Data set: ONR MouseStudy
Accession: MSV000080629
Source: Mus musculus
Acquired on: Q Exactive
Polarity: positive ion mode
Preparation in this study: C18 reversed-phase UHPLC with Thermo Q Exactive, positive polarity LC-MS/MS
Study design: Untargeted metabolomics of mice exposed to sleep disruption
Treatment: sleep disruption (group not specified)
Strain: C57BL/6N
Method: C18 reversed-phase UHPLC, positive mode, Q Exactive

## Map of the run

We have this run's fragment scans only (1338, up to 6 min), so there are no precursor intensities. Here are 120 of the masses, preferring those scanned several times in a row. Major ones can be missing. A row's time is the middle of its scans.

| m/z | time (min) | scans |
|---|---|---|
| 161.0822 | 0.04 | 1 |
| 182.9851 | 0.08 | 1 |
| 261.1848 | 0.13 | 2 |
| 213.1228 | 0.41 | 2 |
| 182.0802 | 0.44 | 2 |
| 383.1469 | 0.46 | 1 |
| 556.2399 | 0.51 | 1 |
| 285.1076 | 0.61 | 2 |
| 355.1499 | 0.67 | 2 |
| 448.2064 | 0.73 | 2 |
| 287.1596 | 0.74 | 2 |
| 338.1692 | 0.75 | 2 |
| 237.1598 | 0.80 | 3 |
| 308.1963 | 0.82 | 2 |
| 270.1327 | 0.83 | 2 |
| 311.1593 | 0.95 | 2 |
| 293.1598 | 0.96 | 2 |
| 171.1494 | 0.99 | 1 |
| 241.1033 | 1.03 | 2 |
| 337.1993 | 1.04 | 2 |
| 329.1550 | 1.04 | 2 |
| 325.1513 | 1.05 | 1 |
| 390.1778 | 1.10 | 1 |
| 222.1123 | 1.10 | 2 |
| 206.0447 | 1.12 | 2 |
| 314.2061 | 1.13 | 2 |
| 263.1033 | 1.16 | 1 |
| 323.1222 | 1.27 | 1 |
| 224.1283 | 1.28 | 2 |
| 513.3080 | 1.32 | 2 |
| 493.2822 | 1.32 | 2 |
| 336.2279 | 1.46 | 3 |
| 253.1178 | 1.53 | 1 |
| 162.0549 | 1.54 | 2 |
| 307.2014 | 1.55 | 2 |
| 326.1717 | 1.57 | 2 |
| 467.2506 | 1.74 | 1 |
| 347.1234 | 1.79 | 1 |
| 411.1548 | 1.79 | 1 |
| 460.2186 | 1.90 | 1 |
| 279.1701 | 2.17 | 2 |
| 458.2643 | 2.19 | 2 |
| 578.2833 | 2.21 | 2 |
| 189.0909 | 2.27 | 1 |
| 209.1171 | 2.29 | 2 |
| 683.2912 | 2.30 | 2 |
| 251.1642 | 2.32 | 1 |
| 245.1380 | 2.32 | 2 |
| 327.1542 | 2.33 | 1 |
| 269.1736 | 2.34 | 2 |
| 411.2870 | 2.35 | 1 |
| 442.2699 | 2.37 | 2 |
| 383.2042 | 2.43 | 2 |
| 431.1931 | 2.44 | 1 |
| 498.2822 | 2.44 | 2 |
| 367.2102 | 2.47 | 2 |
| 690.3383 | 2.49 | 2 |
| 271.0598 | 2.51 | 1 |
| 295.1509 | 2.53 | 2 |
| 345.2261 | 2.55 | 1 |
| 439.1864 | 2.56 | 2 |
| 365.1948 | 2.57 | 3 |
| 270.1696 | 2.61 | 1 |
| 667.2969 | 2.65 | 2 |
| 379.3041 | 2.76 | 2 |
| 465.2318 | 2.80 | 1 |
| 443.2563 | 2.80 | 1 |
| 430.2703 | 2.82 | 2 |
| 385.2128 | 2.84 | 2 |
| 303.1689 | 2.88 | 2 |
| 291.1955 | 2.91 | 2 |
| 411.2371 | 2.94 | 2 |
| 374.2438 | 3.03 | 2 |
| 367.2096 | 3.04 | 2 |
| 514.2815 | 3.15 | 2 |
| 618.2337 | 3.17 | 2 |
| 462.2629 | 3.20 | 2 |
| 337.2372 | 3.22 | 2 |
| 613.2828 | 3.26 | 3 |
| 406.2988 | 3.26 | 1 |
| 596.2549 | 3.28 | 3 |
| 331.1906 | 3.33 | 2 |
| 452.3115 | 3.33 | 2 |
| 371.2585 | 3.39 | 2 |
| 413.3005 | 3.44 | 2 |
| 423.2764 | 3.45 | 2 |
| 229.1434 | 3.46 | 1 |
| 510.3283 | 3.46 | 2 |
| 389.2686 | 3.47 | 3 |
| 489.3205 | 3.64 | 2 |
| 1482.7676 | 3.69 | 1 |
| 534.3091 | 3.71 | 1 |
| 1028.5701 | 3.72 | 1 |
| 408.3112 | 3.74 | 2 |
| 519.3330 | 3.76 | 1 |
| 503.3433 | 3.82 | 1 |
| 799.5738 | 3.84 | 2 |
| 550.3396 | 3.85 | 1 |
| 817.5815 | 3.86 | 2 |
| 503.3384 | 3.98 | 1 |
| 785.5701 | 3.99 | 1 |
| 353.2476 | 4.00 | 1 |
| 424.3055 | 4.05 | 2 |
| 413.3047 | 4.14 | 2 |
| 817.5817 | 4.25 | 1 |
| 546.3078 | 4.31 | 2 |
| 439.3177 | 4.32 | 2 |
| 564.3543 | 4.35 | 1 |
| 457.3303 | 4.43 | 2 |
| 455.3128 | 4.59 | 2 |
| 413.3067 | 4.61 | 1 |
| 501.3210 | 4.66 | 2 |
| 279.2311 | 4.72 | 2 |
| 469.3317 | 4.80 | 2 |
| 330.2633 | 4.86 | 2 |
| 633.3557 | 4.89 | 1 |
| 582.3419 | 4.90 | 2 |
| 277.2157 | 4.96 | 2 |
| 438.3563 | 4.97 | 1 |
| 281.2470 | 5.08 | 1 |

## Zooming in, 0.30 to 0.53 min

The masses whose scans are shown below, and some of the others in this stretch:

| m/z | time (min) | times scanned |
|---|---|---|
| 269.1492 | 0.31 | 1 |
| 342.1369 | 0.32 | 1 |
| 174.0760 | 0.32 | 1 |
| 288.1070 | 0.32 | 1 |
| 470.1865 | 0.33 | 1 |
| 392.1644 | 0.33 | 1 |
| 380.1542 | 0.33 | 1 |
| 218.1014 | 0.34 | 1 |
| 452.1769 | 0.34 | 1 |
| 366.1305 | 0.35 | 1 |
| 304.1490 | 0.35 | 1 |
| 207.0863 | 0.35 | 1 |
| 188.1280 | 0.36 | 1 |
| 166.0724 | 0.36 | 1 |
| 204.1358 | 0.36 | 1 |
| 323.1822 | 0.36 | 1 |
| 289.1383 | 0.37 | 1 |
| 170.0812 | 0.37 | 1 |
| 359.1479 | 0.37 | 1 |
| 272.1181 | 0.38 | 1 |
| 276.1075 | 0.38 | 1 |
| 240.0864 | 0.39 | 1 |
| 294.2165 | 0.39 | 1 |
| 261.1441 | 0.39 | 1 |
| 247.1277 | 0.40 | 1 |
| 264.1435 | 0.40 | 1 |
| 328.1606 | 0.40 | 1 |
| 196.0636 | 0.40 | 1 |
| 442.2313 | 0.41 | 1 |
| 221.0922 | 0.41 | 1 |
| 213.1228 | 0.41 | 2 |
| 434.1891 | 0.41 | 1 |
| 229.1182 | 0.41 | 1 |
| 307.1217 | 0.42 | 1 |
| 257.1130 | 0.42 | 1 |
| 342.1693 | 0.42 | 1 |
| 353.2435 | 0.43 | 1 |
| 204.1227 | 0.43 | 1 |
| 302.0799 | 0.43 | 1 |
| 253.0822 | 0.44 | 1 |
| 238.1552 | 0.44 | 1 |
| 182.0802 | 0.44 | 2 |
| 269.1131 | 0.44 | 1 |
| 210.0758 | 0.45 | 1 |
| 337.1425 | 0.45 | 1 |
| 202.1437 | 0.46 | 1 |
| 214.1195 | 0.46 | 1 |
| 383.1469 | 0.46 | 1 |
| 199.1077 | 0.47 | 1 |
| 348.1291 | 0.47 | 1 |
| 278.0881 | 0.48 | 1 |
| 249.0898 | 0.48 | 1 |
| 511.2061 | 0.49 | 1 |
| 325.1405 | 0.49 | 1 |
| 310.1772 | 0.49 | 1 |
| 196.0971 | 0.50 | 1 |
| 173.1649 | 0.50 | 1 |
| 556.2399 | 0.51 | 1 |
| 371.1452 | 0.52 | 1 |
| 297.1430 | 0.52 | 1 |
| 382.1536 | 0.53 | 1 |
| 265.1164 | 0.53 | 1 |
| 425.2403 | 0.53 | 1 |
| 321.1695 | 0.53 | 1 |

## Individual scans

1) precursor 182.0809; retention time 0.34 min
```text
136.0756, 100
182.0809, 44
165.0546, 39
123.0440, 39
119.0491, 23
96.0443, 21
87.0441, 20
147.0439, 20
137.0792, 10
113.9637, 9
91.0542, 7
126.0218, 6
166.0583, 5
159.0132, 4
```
[M+H]+ of C9H11NO3. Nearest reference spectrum Tyrosine, OC(=O)C(N)Cc1ccc(O)cc1; the fit is partial, so an isomer is as likely.
Peak assignments: 91.0542 C7H7+ | 119.0491 C8H7O+ | 123.0440 C7H7O2+ | 136.0756 C8H10NO+ | 147.0439 C9H7O2+ | 165.0546 C9H9O3+ | 182.0809 precursor

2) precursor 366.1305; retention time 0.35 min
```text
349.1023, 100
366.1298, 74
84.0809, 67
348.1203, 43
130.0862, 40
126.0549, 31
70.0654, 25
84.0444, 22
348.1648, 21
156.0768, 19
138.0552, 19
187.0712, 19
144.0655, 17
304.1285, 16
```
Best ion formula, uncertain: C16H20N3O7+. Estimated probability 0.78.
Peak assignments: 70.0654 C4H8N+ | 84.0444 C4H6NO+ | 84.0809 C5H10N+ | 126.0549 C6H8NO2+ | 130.0862 C6H12NO2+ | 138.0552 C7H8NO2+ | 144.0655 C6H10NO3+ | 156.0768 C6H10N3O2+ | 187.0712 C7H11N2O4+ | 304.1285 C15H18N3O4+ | 348.1203 C16H18N3O6+ | 349.1023 C16H17N2O7+ | 366.1298 precursor

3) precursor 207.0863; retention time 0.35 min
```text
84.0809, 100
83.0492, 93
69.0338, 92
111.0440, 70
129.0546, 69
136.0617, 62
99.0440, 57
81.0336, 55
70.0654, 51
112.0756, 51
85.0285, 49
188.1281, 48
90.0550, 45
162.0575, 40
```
Fragments with one fitting formula: 90.0550 C3H8NO2+, 85.0285 C4H5O2+, 84.0809 C5H10N+, 70.0654 C4H8N+, 69.0338 C4H5O+. Formula: undetermined. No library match.

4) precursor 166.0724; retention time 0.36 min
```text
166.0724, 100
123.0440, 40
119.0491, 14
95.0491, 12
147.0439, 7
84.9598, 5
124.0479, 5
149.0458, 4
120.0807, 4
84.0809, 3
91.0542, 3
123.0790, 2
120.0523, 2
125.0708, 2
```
Best ion formula, uncertain: C6H8N5O+.

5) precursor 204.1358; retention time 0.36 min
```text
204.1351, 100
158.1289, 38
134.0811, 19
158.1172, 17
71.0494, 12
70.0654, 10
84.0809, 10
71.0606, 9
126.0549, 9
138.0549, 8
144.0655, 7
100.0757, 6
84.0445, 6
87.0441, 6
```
Ion C8H18N3O3+, likely [M+H]+ of C8H17N3O3; structure open. Estimated probability 0.93.
Peak assignments: 70.0654 C4H8N+ | 71.0494 C4H7O+ | 71.0606 C3H7N2+ | 84.0445 C4H6NO+ | 84.0809 C5H10N+ | 87.0441 C4H7O2+ | 100.0757 C5H10NO+ | 126.0549 C6H8NO2+ | 134.0811 C5H12NO3+ | 144.0655 C6H10NO3+ | 158.1289 C7H16N3O+ | 204.1351 precursor
Ranked candidates for C8H17N3O3 [M+H]+: CN=C(NC)NCCCC(O)C(=O)O (in silico): 0.19 | other: 0.81

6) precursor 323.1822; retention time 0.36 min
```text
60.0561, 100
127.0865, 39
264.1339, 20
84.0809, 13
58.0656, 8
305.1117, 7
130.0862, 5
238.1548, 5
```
Best ion formula, uncertain: C14H23N6O3+. Estimated probability 0.58.
Peak assignments: 58.0656 C3H8N+ | 84.0809 C5H10N+ | 127.0865 C6H11N2O+ | 130.0862 C6H12NO2+ | 238.1548 C12H20N3O2+ | 264.1339 C13H18N3O3+

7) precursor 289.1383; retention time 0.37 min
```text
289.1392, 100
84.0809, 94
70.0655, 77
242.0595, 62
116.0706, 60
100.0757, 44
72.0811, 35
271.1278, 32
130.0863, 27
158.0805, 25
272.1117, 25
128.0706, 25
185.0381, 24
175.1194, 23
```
Ion C12H21N2O6+, likely [M+H]+ of C12H20N2O6; structure open. A better scan would help confirm this. Estimated probability 0.86.
Peak assignments: 70.0655 C4H8N+ | 72.0811 C4H10N+ | 84.0809 C5H10N+ | 100.0757 C5H10NO+ | 116.0706 C5H10NO2+ | 128.0706 C6H10NO2+ | 130.0863 C6H12NO2+ | 158.0805 C7H12NO3+ | 271.1278 C12H19N2O5+ | 272.1117 C12H18NO6+ | 289.1392 precursor

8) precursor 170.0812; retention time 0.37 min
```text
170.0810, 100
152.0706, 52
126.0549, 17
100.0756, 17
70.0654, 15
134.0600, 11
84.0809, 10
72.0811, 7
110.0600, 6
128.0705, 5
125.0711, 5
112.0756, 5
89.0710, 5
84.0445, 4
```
Composition C8H12NO3+; not identified further. Estimated probability 1.00.
Peak assignments: 70.0654 C4H8N+ | 72.0811 C4H10N+ | 84.0445 C4H6NO+ | 84.0809 C5H10N+ | 100.0756 C5H10NO+ | 110.0600 C6H8NO+ | 112.0756 C6H10NO+ | 126.0549 C6H8NO2+ | 128.0705 C6H10NO2+ | 134.0600 C8H8NO+ | 152.0706 C8H10NO2+ | 170.0810 precursor

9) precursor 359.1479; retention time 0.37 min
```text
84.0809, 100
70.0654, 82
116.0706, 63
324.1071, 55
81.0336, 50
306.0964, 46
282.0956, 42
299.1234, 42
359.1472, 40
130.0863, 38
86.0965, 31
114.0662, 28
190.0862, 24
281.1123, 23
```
Fragments with one fitting formula: 116.0706 C5H10NO2+, 86.0965 C5H12N+, 84.0809 C5H10N+, 70.0654 C4H8N+. Formula: undetermined. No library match.

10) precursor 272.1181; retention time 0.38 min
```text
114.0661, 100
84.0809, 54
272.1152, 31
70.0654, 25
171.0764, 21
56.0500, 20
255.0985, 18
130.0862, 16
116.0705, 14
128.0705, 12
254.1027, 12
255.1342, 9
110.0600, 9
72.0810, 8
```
Fragments with one fitting formula: 72.0810 C4H10N+, 70.0654 C4H8N+, 56.0500 C3H6N+. Formula: undetermined. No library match.

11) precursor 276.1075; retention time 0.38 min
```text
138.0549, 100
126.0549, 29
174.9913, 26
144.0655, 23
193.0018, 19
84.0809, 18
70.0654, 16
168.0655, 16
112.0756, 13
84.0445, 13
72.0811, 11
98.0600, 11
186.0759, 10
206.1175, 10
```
Tentatively N-Acetylmuramic Acid, CC(=O)NC1C(O)OC(CO)C(O)C1OC(C)C(=O)O (C11H19NO8, [M+H-H2O]+). Estimated probability 0.67. Likely class: Organooxygen compounds.
Peak assignments: 70.0654 C4H8N+ | 72.0811 C4H10N+ | 84.0445 C4H6NO+ | 84.0809 C5H10N+ | 98.0600 C5H8NO+ | 112.0756 C6H10NO+ | 126.0549 C6H8NO2+ | 138.0549 C7H8NO2+ | 144.0655 C6H10NO3+ | 168.0655 C8H10NO3+ | 186.0759 C8H12NO4+
Ranked candidates: N-Acetylmuramic Acid, CC(=O)NC1C(O)OC(CO)C(O)C1OC(C)C(=O)O as [M+H-H2O]+: 0.67 | CC(O)=NC1C2OCC(O2)C(O)C1OC(C)C(=O)O as [M+H]+: 0.17 | other: 0.16

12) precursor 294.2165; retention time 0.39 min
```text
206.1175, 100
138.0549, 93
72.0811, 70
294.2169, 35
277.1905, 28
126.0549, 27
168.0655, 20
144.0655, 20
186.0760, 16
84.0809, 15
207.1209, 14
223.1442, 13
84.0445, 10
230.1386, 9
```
Ion C16H28N3O2+, likely [M+H]+ of C16H27N3O2; structure open. Estimated probability 0.93.
Peak assignments: 72.0811 C4H10N+ | 84.0445 C4H6NO+ | 84.0809 C5H10N+ | 126.0549 C6H8NO2+ | 138.0549 C7H8NO2+ | 206.1175 C12H16NO2+ | 223.1442 C12H19N2O2+ | 277.1905 C16H25N2O2+ | 294.2169 precursor
Ranked candidates for C16H27N3O2 [M+H]+: NCCCCNCCCNC(=O)CCc1ccc(O)cc1 (in silico): 0.17 | NCCCNCCCCNC(=O)CCc1ccc(O)cc1 (in silico): 0.05 | other: 0.78

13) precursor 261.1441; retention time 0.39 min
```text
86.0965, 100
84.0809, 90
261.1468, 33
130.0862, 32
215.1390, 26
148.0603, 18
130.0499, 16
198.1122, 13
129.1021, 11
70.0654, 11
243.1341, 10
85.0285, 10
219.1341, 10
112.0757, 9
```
Ion C11H21N2O5+, likely [M+H]+ of C11H20N2O5; structure open. Estimated probability 0.91.
Peak assignments: 70.0654 C4H8N+ | 84.0809 C5H10N+ | 85.0285 C4H5O2+ | 86.0965 C5H12N+ | 112.0757 C6H10NO+ | 129.1021 C6H13N2O+ | 130.0499 C5H8NO3+ | 130.0862 C6H12NO2+ | 148.0603 C5H10NO4+ | 198.1122 C10H16NO3+ | 215.1390 C10H19N2O3+ | 219.1341 C9H19N2O4+ | 243.1341 C11H19N2O4+ | 261.1468 precursor
Ranked candidates for C11H20N2O5 [M+H]+: Isoleucylglutamate, CCC(C)C(N)C(=O)NC(CCC(=O)O)C(=O)O: 0.16 | Leu-Glu, CC(C)CC(N)C(=O)NC(CCC(=O)O)C(=O)O: 0.08 | other: 0.76

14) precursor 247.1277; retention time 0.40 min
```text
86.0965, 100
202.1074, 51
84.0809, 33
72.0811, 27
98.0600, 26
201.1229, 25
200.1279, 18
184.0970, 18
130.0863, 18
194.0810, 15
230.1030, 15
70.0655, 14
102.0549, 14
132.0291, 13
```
Ion C10H19N2O5+, likely [M+H]+ of C10H18N2O5; structure open. Estimated probability 0.94. Likely class: Carboxylic acids and derivatives.
Peak assignments: 70.0655 C4H8N+ | 72.0811 C4H10N+ | 84.0809 C5H10N+ | 86.0965 C5H12N+ | 98.0600 C5H8NO+ | 102.0549 C4H8NO2+ | 130.0863 C6H12NO2+ | 132.0291 C4H6NO4+ | 184.0970 C9H14NO3+ | 194.0810 C10H12NO3+ | 201.1229 C9H17N2O3+ | 202.1074 C9H16NO4+ | 230.1030 C10H16NO5+

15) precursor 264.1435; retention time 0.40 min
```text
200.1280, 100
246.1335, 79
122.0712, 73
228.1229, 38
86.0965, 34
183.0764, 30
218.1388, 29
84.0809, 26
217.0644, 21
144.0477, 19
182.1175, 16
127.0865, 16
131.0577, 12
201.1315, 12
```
Ion C11H22NO6+, likely [M+H]+ of C11H21NO6; structure open. Estimated probability 0.92.
Peak assignments: 84.0809 C5H10N+ | 86.0965 C5H12N+ | 182.1175 C10H16NO2+ | 200.1280 C10H18NO3+ | 218.1388 C10H20NO4+ | 228.1229 C11H18NO4+ | 246.1335 C11H20NO5+
Ranked candidates for C11H21NO6 [M+H]+: CC(C)CC(NCC(=O)C(O)C(O)CO)C(=O)O: 0.13 | other: 0.87

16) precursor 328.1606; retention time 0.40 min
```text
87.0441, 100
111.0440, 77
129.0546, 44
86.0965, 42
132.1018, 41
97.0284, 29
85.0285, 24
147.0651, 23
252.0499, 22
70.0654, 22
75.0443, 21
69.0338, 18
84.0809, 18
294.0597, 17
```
Composition C12H26NO9+; not identified further. Estimated probability 0.99.
Peak assignments: 69.0338 C4H5O+ | 75.0443 C3H7O2+ | 85.0285 C4H5O2+ | 87.0441 C4H7O2+ | 97.0284 C5H5O2+ | 111.0440 C6H7O2+ | 129.0546 C6H9O3+ | 147.0651 C6H11O4+

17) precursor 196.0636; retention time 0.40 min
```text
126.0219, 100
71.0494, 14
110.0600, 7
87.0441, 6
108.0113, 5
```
Ion C6H14NO4S+, likely [M+H]+ of C6H13NO4S; structure open. Estimated probability 0.98.
Peak assignments: 71.0494 C4H7O+ | 87.0441 C4H7O2+ | 108.0113 C2H6NO2S+ | 110.0600 C6H8NO+ | 126.0219 C2H8NO3S+
Ranked candidates for C6H13NO4S [M+H]+: 2-(butanoylamino)ethanesulfonic acid, CCCC(=O)NCCS(=O)(=O)O (in silico): 0.14 | other: 0.86

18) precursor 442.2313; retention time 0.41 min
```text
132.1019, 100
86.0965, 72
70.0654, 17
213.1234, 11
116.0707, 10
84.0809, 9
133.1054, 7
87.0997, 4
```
Fragments with one fitting formula: 116.0707 C5H10NO2+, 86.0965 C5H12N+, 84.0809 C5H10N+, 70.0654 C4H8N+. Formula: undetermined. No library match.

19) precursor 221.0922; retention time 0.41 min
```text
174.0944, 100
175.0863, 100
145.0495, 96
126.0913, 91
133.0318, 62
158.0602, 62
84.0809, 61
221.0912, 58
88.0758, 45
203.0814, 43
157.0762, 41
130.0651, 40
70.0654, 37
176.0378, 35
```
Mass differences fit H2O to 203.0814, CH2O2 to 175.0863, CH2O2 + H2O to 157.0762. Fragments with one fitting formula: 157.0762 C10H9N2+, 130.0651 C9H8N+, 88.0758 C4H10NO+, 84.0809 C5H10N+, 70.0654 C4H8N+. Formula: undetermined. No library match.

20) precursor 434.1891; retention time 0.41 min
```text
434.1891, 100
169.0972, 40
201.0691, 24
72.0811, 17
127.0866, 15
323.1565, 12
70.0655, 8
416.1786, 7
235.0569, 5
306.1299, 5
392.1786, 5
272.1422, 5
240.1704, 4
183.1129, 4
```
Ion C17H32N5O4S2+, likely [M+H]+ of C17H31N5O4S2; structure open. Estimated probability 0.87.
Peak assignments: 70.0655 C4H8N+ | 72.0811 C4H10N+ | 127.0866 C6H11N2O+ | 169.0972 C8H13N2O2+ | 183.1129 C9H15N2O2+ | 240.1704 C12H22N3O2+ | 272.1422 C12H22N3O2S+ | 306.1299 C12H24N3O2S2+ | 323.1565 C12H27N4O2S2+ | 392.1786 C15H30N5O3S2+ | 416.1786 C17H30N5O3S2+ | 434.1891 precursor

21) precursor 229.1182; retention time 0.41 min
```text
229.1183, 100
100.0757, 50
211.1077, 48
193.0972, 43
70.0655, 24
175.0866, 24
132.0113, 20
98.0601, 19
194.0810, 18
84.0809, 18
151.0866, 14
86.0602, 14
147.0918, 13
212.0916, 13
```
Appears at about the same time as scan 14, and the two masses fit one molecule, C10H18N2O5, as [M+H]+ there and [M+H-H2O]+ here. The ion is then C10H17N2O4+.
Peak assignments: 70.0655 C4H8N+ | 84.0809 C5H10N+ | 86.0602 C4H8NO+ | 98.0601 C5H8NO+ | 100.0757 C5H10NO+ | 147.0918 C9H11N2+ | 151.0866 C8H11N2O+ | 175.0866 C10H11N2O+ | 193.0972 C10H13N2O2+ | 194.0810 C10H12NO3+ | 211.1077 C10H15N2O3+ | 212.0916 C10H14NO4+ | 229.1183 precursor

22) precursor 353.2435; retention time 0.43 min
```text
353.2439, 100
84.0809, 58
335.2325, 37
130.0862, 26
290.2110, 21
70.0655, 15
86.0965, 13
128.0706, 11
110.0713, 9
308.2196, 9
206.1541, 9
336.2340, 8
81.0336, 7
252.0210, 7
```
Ion C19H33N2O4+, likely [M+H]+ of C19H32N2O4; structure open. Estimated probability 0.81.
Peak assignments: 70.0655 C4H8N+ | 81.0336 C5H5O+ | 84.0809 C5H10N+ | 86.0965 C5H12N+ | 128.0706 C6H10NO2+ | 130.0862 C6H12NO2+ | 206.1541 C13H20NO+ | 290.2110 C18H28NO2+ | 335.2325 C19H31N2O3+ | 353.2439 precursor

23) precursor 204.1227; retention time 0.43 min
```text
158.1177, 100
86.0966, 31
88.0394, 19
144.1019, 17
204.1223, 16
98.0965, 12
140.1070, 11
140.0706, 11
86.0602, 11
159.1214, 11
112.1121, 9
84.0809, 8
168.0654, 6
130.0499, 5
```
Composition C9H18NO4+; not identified further. Estimated probability 1.00.
Peak assignments: 84.0809 C5H10N+ | 86.0602 C4H8NO+ | 86.0966 C5H12N+ | 88.0394 C3H6NO2+ | 98.0965 C6H12N+ | 112.1121 C7H14N+ | 130.0499 C5H8NO3+ | 140.0706 C7H10NO2+ | 140.1070 C8H14NO+ | 144.1019 C7H14NO2+ | 158.1177 C8H16NO2+ | 204.1223 precursor

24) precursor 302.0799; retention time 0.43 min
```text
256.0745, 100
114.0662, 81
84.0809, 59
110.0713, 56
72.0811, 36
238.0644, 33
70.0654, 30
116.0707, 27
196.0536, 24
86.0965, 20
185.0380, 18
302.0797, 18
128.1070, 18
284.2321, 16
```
Best ion formula, uncertain: C11H16N3O5S+. Estimated probability 0.68.
Peak assignments: 70.0654 C4H8N+ | 72.0811 C4H10N+ | 84.0809 C5H10N+ | 86.0965 C5H12N+ | 110.0713 C5H8N3+ | 114.0662 C4H8N3O+ | 116.0707 C5H10NO2+ | 128.1070 C7H14NO+ | 185.0380 C7H9N2O2S+ | 196.0536 C8H10N3OS+ | 238.0644 C10H12N3O2S+ | 256.0745 C10H14N3O3S+ | 302.0797 precursor

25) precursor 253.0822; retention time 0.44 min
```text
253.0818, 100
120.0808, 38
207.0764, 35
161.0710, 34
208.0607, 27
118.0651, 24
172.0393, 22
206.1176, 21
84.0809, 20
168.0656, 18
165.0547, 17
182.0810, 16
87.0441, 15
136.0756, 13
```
Ion C11H13N2O5+, likely [M+H]+ of C11H12N2O5; structure open. Estimated probability 0.94.
Peak assignments: 84.0809 C5H10N+ | 87.0441 C4H7O2+ | 118.0651 C8H8N+ | 120.0808 C8H10N+ | 136.0756 C8H10NO+ | 161.0710 C9H9N2O+ | 165.0547 C9H9O3+ | 168.0656 C8H10NO3+ | 172.0393 C10H6NO2+ | 182.0810 C9H12NO3+ | 207.0764 C10H11N2O3+ | 208.0607 C10H10NO4+ | 253.0818 precursor

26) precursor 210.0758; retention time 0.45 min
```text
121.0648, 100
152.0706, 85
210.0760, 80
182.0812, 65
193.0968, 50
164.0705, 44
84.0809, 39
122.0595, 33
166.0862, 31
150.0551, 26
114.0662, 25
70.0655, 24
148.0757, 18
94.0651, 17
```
Ion C10H12NO4+, likely [M+H]+ of C10H11NO4; structure open. Estimated probability 0.93.
Peak assignments: 70.0655 C4H8N+ | 94.0651 C6H8N+ | 121.0648 C8H9O+ | 122.0595 C7H8NO+ | 148.0757 C9H10NO+ | 150.0551 C8H8NO2+ | 152.0706 C8H10NO2+ | 164.0705 C9H10NO2+ | 166.0862 C9H12NO2+ | 182.0812 C9H12NO3+ | 210.0760 precursor

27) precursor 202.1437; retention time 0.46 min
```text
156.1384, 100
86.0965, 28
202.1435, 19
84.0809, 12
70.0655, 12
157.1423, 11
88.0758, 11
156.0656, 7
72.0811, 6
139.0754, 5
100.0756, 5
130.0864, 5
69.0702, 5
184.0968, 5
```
Composition C10H20NO3+; not identified further. Estimated probability 1.00.
Peak assignments: 69.0702 C5H9+ | 70.0655 C4H8N+ | 72.0811 C4H10N+ | 84.0809 C5H10N+ | 86.0965 C5H12N+ | 88.0758 C4H10NO+ | 100.0756 C5H10NO+ | 130.0864 C6H12NO2+ | 139.0754 C8H11O2+ | 156.1384 C9H18NO+ | 202.1435 precursor

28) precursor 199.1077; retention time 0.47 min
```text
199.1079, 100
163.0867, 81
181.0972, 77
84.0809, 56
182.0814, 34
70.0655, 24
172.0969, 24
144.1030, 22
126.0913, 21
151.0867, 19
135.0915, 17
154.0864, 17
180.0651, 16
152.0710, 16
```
Comes out with scan 1, and the two masses fit one molecule, C9H11NO3, as [M+H]+ there and [M+NH4]+ here. The ion is then C9H15N2O3+.
Peak assignments: 70.0655 C4H8N+ | 84.0809 C5H10N+ | 126.0913 C7H12NO+ | 135.0915 C8H11N2+ | 151.0867 C8H11N2O+ | 152.0710 C8H10NO2+ | 154.0864 C8H12NO2+ | 163.0867 C9H11N2O+ | 172.0969 C8H14NO3+ | 181.0972 C9H13N2O2+ | 182.0814 C9H12NO3+ | 199.1079 precursor

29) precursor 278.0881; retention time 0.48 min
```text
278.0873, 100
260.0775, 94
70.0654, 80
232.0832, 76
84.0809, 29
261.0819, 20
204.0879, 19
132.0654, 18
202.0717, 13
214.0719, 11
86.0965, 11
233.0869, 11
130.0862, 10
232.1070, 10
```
Ion C11H12N5O4+; neutral C11H11N5O4, RDBE 9; structure open.
Peak assignments: 70.0654 C4H8N+ | 202.0717 C9H8N5O+ | 204.0879 C9H10N5O+ | 214.0719 C10H8N5O+ | 232.0832 C10H10N5O2+ | 260.0775 C11H10N5O3+ | 278.0873 precursor

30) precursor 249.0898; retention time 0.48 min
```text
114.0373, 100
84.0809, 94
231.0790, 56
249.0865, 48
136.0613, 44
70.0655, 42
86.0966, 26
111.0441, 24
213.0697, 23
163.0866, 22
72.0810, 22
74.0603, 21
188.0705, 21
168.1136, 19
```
Best ion formula, uncertain: C9H17N2O4S+. Estimated probability 0.57.
Peak assignments: 70.0655 C4H8N+ | 72.0810 C4H10N+ | 74.0603 C3H8NO+ | 84.0809 C5H10N+ | 86.0966 C5H12N+ | 111.0441 C6H7O2+ | 114.0373 C5H8NS+ | 136.0613 C4H10NO4+ | 163.0866 C9H11N2O+ | 213.0697 C9H13N2O2S+ | 231.0790 C9H15N2O3S+
Ranked candidates for C9H16N2O4S [M+H]+: CCNC1=NC2C(OC(CO)C(O)C2O)S1: 0.10 | other: 0.90

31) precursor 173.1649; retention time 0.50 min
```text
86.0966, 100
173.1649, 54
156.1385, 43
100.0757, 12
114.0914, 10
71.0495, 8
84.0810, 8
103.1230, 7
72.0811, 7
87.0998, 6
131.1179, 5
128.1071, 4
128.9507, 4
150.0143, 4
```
Ion C9H21N2O+, likely [M+H]+ of C9H20N2O; structure open. Estimated probability 0.97.
Peak assignments: 71.0495 C4H7O+ | 72.0811 C4H10N+ | 84.0810 C5H10N+ | 86.0966 C5H12N+ | 100.0757 C5H10NO+ | 103.1230 C5H15N2+ | 114.0914 C6H12NO+ | 128.1071 C7H14NO+ | 131.1179 C6H15N2O+ | 156.1385 C9H18NO+ | 173.1649 precursor

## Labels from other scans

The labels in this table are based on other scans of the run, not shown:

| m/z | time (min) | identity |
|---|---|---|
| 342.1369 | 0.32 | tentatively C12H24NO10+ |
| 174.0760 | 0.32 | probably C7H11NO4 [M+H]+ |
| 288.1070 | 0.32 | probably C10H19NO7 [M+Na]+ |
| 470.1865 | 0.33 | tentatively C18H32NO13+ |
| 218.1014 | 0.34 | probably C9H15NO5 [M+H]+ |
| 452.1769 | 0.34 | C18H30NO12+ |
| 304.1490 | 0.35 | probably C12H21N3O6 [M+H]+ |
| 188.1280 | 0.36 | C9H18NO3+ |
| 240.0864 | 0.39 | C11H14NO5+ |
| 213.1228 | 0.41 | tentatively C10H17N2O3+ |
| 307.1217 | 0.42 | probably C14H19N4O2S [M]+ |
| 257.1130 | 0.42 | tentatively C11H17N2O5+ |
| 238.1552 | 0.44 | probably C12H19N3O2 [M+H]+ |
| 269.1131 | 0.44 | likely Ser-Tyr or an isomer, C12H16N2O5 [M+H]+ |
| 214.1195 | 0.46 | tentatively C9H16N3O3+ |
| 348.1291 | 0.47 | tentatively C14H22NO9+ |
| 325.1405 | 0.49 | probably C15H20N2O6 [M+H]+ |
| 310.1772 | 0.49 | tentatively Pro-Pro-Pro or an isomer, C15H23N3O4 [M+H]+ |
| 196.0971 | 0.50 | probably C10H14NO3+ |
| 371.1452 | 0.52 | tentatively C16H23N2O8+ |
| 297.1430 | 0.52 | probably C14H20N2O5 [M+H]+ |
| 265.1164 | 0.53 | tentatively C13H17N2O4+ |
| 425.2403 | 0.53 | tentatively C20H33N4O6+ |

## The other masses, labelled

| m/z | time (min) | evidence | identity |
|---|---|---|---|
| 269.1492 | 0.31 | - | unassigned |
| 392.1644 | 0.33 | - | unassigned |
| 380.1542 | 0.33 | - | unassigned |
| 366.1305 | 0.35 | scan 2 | tentatively C16H20N3O7+ |
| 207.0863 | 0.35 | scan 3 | unassigned |
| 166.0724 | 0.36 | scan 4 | tentatively C6H8N5O+ |
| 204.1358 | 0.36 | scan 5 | probably C8H17N3O3 [M+H]+ |
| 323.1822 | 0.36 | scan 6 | tentatively C14H23N6O3+ |
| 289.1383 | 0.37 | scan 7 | probably C12H20N2O6 [M+H]+ |
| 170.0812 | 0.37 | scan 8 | C8H12NO3+ |
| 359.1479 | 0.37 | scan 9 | unassigned |
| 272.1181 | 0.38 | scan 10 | unassigned |
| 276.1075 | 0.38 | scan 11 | tentatively N-Acetylmuramic Acid, C11H19NO8 [M+H-H2O]+ |
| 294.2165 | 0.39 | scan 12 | probably C16H27N3O2 [M+H]+ |
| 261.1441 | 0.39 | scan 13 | probably C11H20N2O5 [M+H]+ |
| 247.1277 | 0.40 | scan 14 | probably C10H18N2O5 [M+H]+ |
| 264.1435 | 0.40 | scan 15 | probably C11H21NO6 [M+H]+ |
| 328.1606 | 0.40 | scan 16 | C12H26NO9+ |
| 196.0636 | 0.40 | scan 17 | probably C6H13NO4S [M+H]+ |
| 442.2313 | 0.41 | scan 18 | unassigned |
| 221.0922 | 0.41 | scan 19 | unassigned |
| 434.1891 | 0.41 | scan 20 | probably C17H31N5O4S2 [M+H]+ |
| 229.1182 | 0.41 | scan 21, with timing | probably [M+H-H2O]+ of the molecule that gives 247.1277 (C10H18N2O5) |
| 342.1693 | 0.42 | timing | probably [M+NH4]+ of the molecule that gives 325.1405 (C15H20N2O6) |
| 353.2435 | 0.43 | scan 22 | probably C19H32N2O4 [M+H]+ |
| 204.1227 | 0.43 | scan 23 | C9H18NO4+ |
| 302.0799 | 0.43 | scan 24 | tentatively C11H16N3O5S+ |
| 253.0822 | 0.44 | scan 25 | probably C11H12N2O5 [M+H]+ |
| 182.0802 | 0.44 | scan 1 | tentatively Tyrosine or an isomer, C9H11NO3 [M+H]+ |
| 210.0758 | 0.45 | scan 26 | probably C10H11NO4 [M+H]+ |
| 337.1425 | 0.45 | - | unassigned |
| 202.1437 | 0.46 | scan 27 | C10H20NO3+ |
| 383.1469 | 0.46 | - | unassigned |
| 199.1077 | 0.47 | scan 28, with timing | probably [M+NH4]+ of the molecule that gives 182.0802 (tentatively Tyrosine or an isomer) |
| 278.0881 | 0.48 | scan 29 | C11H12N5O4+ |
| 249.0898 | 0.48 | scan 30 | tentatively C9H17N2O4S+ |
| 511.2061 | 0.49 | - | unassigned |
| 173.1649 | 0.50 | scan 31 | probably C9H20N2O [M+H]+ |
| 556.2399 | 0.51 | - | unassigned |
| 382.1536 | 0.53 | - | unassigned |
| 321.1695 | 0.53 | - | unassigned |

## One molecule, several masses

- At 0.40 min, 2 masses probably come from one molecule, C10H18N2O5: 247.1277 [M+H]+ and 229.1182 [M+H-H2O]+.
- At 0.44 min, 2 masses probably come from one molecule, tentatively Tyrosine or an isomer (C9H11NO3): 182.0802 [M+H]+ and 199.1077 [M+NH4]+.
- At 0.49 min, 2 masses probably come from one molecule, C15H20N2O6: 325.1405 [M+H]+ and 342.1693 [M+NH4]+.